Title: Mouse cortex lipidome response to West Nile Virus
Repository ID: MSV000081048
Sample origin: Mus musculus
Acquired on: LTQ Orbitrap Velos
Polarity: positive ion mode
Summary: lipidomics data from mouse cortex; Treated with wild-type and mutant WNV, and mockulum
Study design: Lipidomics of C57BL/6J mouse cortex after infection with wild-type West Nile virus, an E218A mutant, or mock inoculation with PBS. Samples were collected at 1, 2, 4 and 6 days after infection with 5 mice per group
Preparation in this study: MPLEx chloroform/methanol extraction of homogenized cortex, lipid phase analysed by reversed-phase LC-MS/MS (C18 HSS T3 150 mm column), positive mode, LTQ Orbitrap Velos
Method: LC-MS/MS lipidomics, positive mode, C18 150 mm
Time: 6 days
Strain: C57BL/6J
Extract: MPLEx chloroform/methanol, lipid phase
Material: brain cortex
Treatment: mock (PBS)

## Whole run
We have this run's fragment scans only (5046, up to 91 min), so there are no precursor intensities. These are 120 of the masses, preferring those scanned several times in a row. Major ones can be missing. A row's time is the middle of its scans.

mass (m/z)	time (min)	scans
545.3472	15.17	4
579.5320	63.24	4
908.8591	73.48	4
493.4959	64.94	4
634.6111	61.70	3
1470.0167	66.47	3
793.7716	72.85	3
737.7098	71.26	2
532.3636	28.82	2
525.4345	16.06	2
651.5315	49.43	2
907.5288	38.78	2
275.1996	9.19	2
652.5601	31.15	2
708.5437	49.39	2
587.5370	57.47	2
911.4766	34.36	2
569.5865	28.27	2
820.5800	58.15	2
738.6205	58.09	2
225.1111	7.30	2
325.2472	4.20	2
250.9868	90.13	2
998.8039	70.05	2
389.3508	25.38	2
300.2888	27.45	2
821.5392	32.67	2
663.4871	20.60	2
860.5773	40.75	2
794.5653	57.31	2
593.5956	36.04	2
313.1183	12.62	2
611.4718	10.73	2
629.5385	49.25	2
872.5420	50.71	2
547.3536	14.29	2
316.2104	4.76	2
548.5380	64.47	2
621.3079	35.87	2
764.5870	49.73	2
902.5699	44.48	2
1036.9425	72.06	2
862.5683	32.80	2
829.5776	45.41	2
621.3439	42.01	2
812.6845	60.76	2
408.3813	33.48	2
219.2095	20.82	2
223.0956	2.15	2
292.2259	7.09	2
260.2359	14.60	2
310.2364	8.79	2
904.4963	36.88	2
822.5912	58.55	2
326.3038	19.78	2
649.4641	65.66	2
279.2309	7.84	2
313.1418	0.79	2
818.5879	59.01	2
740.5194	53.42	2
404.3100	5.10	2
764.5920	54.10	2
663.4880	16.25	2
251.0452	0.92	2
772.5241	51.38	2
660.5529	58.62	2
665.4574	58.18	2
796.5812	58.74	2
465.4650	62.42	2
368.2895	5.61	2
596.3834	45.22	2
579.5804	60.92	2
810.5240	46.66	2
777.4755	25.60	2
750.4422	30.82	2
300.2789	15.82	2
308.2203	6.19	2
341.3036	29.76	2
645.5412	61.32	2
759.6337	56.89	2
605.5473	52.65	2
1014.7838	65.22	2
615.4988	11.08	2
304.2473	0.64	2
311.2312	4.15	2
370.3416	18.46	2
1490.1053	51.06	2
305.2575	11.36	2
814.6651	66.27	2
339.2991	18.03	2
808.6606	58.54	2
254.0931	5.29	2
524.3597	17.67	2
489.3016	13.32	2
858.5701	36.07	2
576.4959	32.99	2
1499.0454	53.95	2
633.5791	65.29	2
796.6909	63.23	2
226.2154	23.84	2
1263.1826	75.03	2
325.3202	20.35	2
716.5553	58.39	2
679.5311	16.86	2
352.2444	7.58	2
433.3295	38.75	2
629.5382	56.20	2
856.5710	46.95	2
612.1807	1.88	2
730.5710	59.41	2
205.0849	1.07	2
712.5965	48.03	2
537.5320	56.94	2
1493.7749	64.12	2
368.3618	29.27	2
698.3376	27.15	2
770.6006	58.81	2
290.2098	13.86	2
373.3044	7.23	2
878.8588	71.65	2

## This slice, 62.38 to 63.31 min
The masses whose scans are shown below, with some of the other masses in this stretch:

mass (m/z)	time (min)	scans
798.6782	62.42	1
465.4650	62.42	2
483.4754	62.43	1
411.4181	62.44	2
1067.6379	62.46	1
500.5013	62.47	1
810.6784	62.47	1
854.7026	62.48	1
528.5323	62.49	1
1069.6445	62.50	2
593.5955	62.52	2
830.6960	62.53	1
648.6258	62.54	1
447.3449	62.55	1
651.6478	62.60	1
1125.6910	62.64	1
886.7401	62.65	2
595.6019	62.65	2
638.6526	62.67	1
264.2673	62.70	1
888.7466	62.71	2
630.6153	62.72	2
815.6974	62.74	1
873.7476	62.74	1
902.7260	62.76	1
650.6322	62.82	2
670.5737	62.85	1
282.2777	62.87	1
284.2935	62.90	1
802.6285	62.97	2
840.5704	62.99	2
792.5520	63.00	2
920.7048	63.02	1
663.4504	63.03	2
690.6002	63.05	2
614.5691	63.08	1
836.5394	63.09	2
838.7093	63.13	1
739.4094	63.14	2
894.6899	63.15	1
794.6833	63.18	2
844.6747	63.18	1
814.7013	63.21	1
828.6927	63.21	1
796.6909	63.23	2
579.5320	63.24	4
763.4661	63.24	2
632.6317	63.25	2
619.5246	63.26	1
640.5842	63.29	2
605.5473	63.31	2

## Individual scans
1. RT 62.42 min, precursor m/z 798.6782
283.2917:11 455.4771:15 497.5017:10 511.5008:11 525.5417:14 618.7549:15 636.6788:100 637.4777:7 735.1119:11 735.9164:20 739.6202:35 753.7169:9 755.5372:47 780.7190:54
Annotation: The ion is C47H92NO8+. A better scan would help confirm this. Much of the strong signal is not assigned to this ion.

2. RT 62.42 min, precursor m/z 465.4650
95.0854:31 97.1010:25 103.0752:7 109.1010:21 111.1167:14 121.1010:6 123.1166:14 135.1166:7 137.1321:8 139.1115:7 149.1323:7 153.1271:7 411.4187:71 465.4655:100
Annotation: Formula only (level 4): ion C31H61O2+; adduct uncertain.
Peak formulas, by exact mass: m/z 95.0854 C7H11+; m/z 97.1010 C7H13+; m/z 103.0752 C5H11O2+; m/z 109.1010 C8H13+; m/z 111.1167 C8H15+; m/z 121.1010 C9H13+; m/z 123.1166 C9H15+; m/z 135.1166 C10H15+; m/z 137.1321 C10H17+; m/z 139.1115 C9H15O+; m/z 149.1323 C11H17+; m/z 153.1271 C10H17O+; m/z 411.4187 C27H55O2+ loss of C4H6; m/z 465.4655 C31H61O2+ (precursor)

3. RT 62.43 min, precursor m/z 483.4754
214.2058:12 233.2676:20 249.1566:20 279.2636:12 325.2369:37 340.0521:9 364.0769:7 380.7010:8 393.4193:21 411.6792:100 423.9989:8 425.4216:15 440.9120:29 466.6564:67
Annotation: Best ion formula, uncertain: C31H63O3+. A better scan would help confirm this.

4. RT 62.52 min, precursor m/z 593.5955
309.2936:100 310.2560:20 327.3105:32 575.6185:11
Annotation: Best ion formula, uncertain: C38H77N2O2+. A better scan would help confirm this. Much of the strong signal is not assigned to this ion.

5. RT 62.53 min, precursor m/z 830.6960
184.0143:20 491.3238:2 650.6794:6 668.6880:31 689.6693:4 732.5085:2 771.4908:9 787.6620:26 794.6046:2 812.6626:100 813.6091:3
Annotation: A weak lead: PC O-40:1, C48H96NO7P, [M+H]+. A better scan would help confirm this.
Peak formulas, by exact mass: m/z 650.6794 C43H88NO2+ loss of C5H9O5P; m/z 668.6880 C43H90NO3+ loss of C5H7O4P

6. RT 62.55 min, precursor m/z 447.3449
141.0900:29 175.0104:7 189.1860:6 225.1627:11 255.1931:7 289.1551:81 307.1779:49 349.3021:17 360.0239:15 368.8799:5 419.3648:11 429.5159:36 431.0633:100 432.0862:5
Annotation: Best ion formula, uncertain: C28H47O4+. Much of the strong signal is not assigned to this ion.

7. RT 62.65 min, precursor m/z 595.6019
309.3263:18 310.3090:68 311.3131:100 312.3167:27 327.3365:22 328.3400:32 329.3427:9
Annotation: Best ion formula, uncertain: C38H77N2O2+. What was isolated is the M+2 isotope of that ion.

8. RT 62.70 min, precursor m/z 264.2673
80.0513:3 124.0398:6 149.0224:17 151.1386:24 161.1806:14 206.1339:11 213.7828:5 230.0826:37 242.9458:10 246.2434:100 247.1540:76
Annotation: Best ion formula, uncertain: C18H34N+. A better scan would help confirm this. Much of the strong signal is not assigned to this ion.

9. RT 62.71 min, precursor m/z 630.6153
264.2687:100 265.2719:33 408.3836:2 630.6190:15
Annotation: C42H80NO2+; most likely C42H81NO3 as [M+H-H2O]+. No structure assigned. Class: Sphingolipids.
Peak formulas, by exact mass: m/z 264.2687 C18H34N+; m/z 630.6190 C42H80NO2+ (precursor)

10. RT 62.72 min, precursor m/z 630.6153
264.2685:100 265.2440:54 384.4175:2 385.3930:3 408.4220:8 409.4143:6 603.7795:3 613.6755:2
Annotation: Level 3: Cer 18:1;O2/24:1 | C42H81NO3 | [M+H-H2O]+. Double-bond positions are not determined.
Peak formulas, by exact mass: m/z 264.2685 C18H34N+

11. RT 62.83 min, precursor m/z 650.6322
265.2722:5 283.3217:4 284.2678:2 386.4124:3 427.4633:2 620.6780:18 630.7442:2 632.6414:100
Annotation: Likely inorganic or metal-containing ion.

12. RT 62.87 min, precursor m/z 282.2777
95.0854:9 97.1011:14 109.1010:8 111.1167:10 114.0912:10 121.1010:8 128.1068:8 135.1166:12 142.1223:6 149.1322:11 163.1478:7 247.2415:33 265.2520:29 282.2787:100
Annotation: The ion is C18H36NO+.
Peak formulas, by exact mass: m/z 95.0854 C7H11+ loss of C11H25NO; m/z 97.1011 C7H13+ loss of C11H23NO; m/z 109.1010 C8H13+ loss of C10H23NO; m/z 111.1167 C8H15+ loss of C10H21NO; m/z 114.0912 C6H12NO+ loss of C12H24; m/z 121.1010 C9H13+; m/z 128.1068 C7H14NO+ loss of C11H22; m/z 135.1166 C10H15+; m/z 142.1223 C8H16NO+ loss of C10H20; m/z 149.1322 C11H17+; m/z 247.2415 C18H31+ loss of H2O + NH3; m/z 265.2520 C18H33O+ loss of NH3; m/z 282.2787 C18H36NO+ (precursor)

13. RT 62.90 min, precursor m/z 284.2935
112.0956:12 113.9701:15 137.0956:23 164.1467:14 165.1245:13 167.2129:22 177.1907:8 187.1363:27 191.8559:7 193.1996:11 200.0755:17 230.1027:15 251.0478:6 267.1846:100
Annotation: Best ion formula, uncertain: C18H38NO+.

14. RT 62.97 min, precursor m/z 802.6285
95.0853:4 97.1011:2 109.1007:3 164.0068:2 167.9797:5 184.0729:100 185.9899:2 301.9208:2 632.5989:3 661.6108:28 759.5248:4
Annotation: The ion is C45H89NO8P+. Class: Glycerophospholipids.
Peak formulas, by exact mass: m/z 184.0729 C5H15NO4P+; m/z 661.6108 C43H81O4+ loss of C2H8NO4P

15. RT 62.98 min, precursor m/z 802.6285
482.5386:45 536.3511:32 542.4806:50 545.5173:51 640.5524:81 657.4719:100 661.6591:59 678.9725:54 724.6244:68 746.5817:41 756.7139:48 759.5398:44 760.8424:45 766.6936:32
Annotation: The ion is C45H89NO8P+. A better scan would help confirm this.

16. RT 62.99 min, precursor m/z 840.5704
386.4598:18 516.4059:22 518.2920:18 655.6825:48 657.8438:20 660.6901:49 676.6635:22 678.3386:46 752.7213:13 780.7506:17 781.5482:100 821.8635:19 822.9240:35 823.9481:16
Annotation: Best ion formula, uncertain: C46H83NO10P+.

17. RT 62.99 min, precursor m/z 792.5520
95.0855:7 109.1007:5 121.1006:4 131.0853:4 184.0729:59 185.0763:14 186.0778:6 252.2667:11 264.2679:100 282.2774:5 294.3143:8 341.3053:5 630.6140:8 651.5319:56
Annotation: The ion is C45H79NO8P+. Class: Glycerophospholipids.
Peak formulas, by exact mass: m/z 95.0855 C7H11+; m/z 109.1007 C8H13+; m/z 121.1006 C9H13+; m/z 131.0853 C10H11+; m/z 184.0729 C5H15NO4P+; m/z 264.2679 C18H34N+; m/z 294.3143 C20H40N+; m/z 341.3053 C21H41O3+

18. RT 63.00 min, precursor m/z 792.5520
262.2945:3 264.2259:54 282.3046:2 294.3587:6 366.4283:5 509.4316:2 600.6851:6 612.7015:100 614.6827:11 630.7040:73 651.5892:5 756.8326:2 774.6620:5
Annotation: The ion is C45H79NO8P+. A better scan would help confirm this. Much of the strong signal is not assigned to this ion.

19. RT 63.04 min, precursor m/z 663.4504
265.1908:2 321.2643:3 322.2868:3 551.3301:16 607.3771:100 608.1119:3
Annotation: The ion is C42H64O4P+. A better scan would help confirm this. Much of the strong signal is not assigned to this ion.

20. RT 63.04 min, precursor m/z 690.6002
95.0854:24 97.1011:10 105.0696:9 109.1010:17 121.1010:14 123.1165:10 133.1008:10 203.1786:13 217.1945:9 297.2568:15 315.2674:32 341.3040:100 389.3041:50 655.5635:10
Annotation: Fragments are those of a diacylglycerol. Mass fits DG 18:0_22:4, C43H76O5, as [M+NH4]+.
Peak formulas, by exact mass: m/z 95.0854 C7H11+; m/z 97.1011 C7H13+; m/z 105.0696 C8H9+; m/z 109.1010 C8H13+; m/z 121.1010 C9H13+; m/z 123.1165 C9H15+; m/z 133.1008 C10H13+; m/z 203.1786 C15H23+; m/z 217.1945 C16H25+; m/z 297.2568 C22H33+; m/z 315.2674 C22H35O+; m/z 341.3040 C21H41O3+; m/z 389.3041 C25H41O3+; m/z 655.5635 C43H75O4+ loss of H2O + NH3

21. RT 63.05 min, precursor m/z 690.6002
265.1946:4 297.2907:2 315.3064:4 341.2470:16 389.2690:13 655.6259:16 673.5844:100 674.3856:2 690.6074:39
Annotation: Best ion formula, uncertain: C43H80NO5+. A better scan would help confirm this. Much of the strong signal is not assigned to this ion.

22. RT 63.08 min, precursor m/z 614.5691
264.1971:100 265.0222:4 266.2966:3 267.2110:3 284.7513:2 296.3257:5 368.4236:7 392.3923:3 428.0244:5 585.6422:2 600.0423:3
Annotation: Best ion formula, uncertain: C37H76NO5+. A better scan would help confirm this.

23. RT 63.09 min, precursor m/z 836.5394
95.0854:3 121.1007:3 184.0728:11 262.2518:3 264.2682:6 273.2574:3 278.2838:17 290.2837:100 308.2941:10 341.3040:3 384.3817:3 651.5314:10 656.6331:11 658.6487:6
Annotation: C46H79NO10P+; most likely C46H78NO10P as [M+H]+. No structure assigned. Class: Glycerophospholipids.
Peak formulas, by exact mass: m/z 184.0728 C5H15NO4P+; m/z 264.2682 C18H34N+; m/z 278.2838 C19H36N+; m/z 290.2837 C20H36N+; m/z 308.2941 C20H38NO+

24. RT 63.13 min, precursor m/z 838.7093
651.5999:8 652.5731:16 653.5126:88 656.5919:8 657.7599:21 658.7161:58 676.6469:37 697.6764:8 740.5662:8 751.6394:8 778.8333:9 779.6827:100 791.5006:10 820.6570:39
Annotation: Best ion formula, uncertain: C50H96NO8+. A better scan would help confirm this.

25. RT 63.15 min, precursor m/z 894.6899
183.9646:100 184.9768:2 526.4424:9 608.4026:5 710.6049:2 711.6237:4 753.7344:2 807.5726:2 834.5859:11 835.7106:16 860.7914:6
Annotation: Probably PC 44:4, C52H96NO8P, as [M+H]+. A better scan would help confirm this.
Peak formulas, by exact mass: m/z 183.9646 C2H3NO7P+

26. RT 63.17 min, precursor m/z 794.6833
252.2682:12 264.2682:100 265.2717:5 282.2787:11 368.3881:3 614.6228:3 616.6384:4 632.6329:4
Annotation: C48H92NO7+; most likely C48H93NO8 as [M+H-H2O]+. No structure assigned. Class: Sphingolipids.
Peak formulas, by exact mass: m/z 252.2682 C17H34N+; m/z 264.2682 C18H34N+; m/z 282.2787 C18H36NO+; m/z 616.6384 C42H82NO+ loss of C6H10O6

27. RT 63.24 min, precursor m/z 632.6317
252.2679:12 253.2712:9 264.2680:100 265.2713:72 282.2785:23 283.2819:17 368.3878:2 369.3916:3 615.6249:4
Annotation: The ion is C42H82NO2+.
Peak formulas, by exact mass: m/z 252.2679 C17H34N+; m/z 264.2680 C18H34N+; m/z 282.2785 C18H36NO+

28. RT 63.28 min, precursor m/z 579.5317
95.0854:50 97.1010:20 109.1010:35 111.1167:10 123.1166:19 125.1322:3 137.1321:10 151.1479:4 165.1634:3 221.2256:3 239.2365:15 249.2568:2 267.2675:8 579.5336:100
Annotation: The ion is C37H71O4+. Class: Glycerolipids.
Peak formulas, by exact mass: m/z 95.0854 C7H11+; m/z 97.1010 C7H13+; m/z 109.1010 C8H13+; m/z 111.1167 C8H15+; m/z 123.1166 C9H15+; m/z 125.1322 C9H17+; m/z 137.1321 C10H17+; m/z 151.1479 C11H19+; m/z 165.1634 C12H21+; m/z 221.2256 C16H29+; m/z 239.2365 C16H31O+; m/z 249.2568 C18H33+; m/z 267.2675 C18H35O+; m/z 579.5336 C37H71O4+ (precursor)

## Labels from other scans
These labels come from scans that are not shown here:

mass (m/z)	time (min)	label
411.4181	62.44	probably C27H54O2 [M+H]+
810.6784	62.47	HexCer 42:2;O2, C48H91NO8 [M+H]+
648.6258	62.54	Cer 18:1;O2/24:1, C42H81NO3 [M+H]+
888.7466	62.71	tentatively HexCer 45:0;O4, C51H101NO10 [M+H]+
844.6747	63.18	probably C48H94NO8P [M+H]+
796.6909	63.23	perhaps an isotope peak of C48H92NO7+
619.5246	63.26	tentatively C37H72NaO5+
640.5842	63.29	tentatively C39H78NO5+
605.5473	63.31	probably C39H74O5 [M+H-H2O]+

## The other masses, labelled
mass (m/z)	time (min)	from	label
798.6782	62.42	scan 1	probably C47H92NO8+ (the spectrum may be mixed)
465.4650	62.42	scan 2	C31H61O2+
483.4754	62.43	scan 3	tentatively C31H63O3+
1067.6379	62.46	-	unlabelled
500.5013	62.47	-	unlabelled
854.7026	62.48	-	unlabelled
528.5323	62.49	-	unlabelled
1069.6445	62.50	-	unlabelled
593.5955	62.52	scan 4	tentatively C38H77N2O2+ (the spectrum may be mixed)
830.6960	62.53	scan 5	tentatively PC O-40:1, C48H96NO7P [M+H]+
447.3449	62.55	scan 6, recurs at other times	tentatively C28H47O4+ (the spectrum may be mixed) (perhaps background, or a peak's tail)
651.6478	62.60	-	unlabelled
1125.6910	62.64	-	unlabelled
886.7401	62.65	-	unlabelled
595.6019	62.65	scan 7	perhaps an isotope peak of C38H77N2O2+
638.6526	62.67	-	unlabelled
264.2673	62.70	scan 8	tentatively C18H34N+ (the spectrum may be mixed)
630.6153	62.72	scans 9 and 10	Cer 18:1;O2/24:1, C42H81NO3 [M+H-H2O]+
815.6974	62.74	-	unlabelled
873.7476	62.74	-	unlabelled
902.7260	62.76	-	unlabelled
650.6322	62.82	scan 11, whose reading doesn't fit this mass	unlabelled
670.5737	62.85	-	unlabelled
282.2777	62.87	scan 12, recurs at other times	C18H36NO+ (perhaps background, or a peak's tail)
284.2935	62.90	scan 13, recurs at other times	tentatively C18H38NO+ (perhaps background, or a peak's tail)
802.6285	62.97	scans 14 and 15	C45H89NO8P+
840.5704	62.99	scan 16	tentatively C46H83NO10P+
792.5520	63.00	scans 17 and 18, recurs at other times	C45H79NO8P+ (perhaps background, or a peak's tail)
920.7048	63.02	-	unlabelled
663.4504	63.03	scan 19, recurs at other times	probably C42H64O4P+ (the spectrum may be mixed) (perhaps background, or a peak's tail)
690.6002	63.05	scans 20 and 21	DG 18:0_22:4, C43H76O5 [M+NH4]+
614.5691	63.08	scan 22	tentatively C37H76NO5+
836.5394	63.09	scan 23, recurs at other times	probably C46H78NO10P [M+H]+ (perhaps background, or a peak's tail)
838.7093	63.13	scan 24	tentatively C50H96NO8+
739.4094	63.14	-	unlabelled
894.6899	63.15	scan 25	likely PC 44:4, C52H96NO8P [M+H]+
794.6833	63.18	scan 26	probably C48H93NO8 [M+H-H2O]+
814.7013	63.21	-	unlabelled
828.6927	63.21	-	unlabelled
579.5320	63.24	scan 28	C37H71O4+
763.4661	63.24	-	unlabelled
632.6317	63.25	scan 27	C42H82NO2+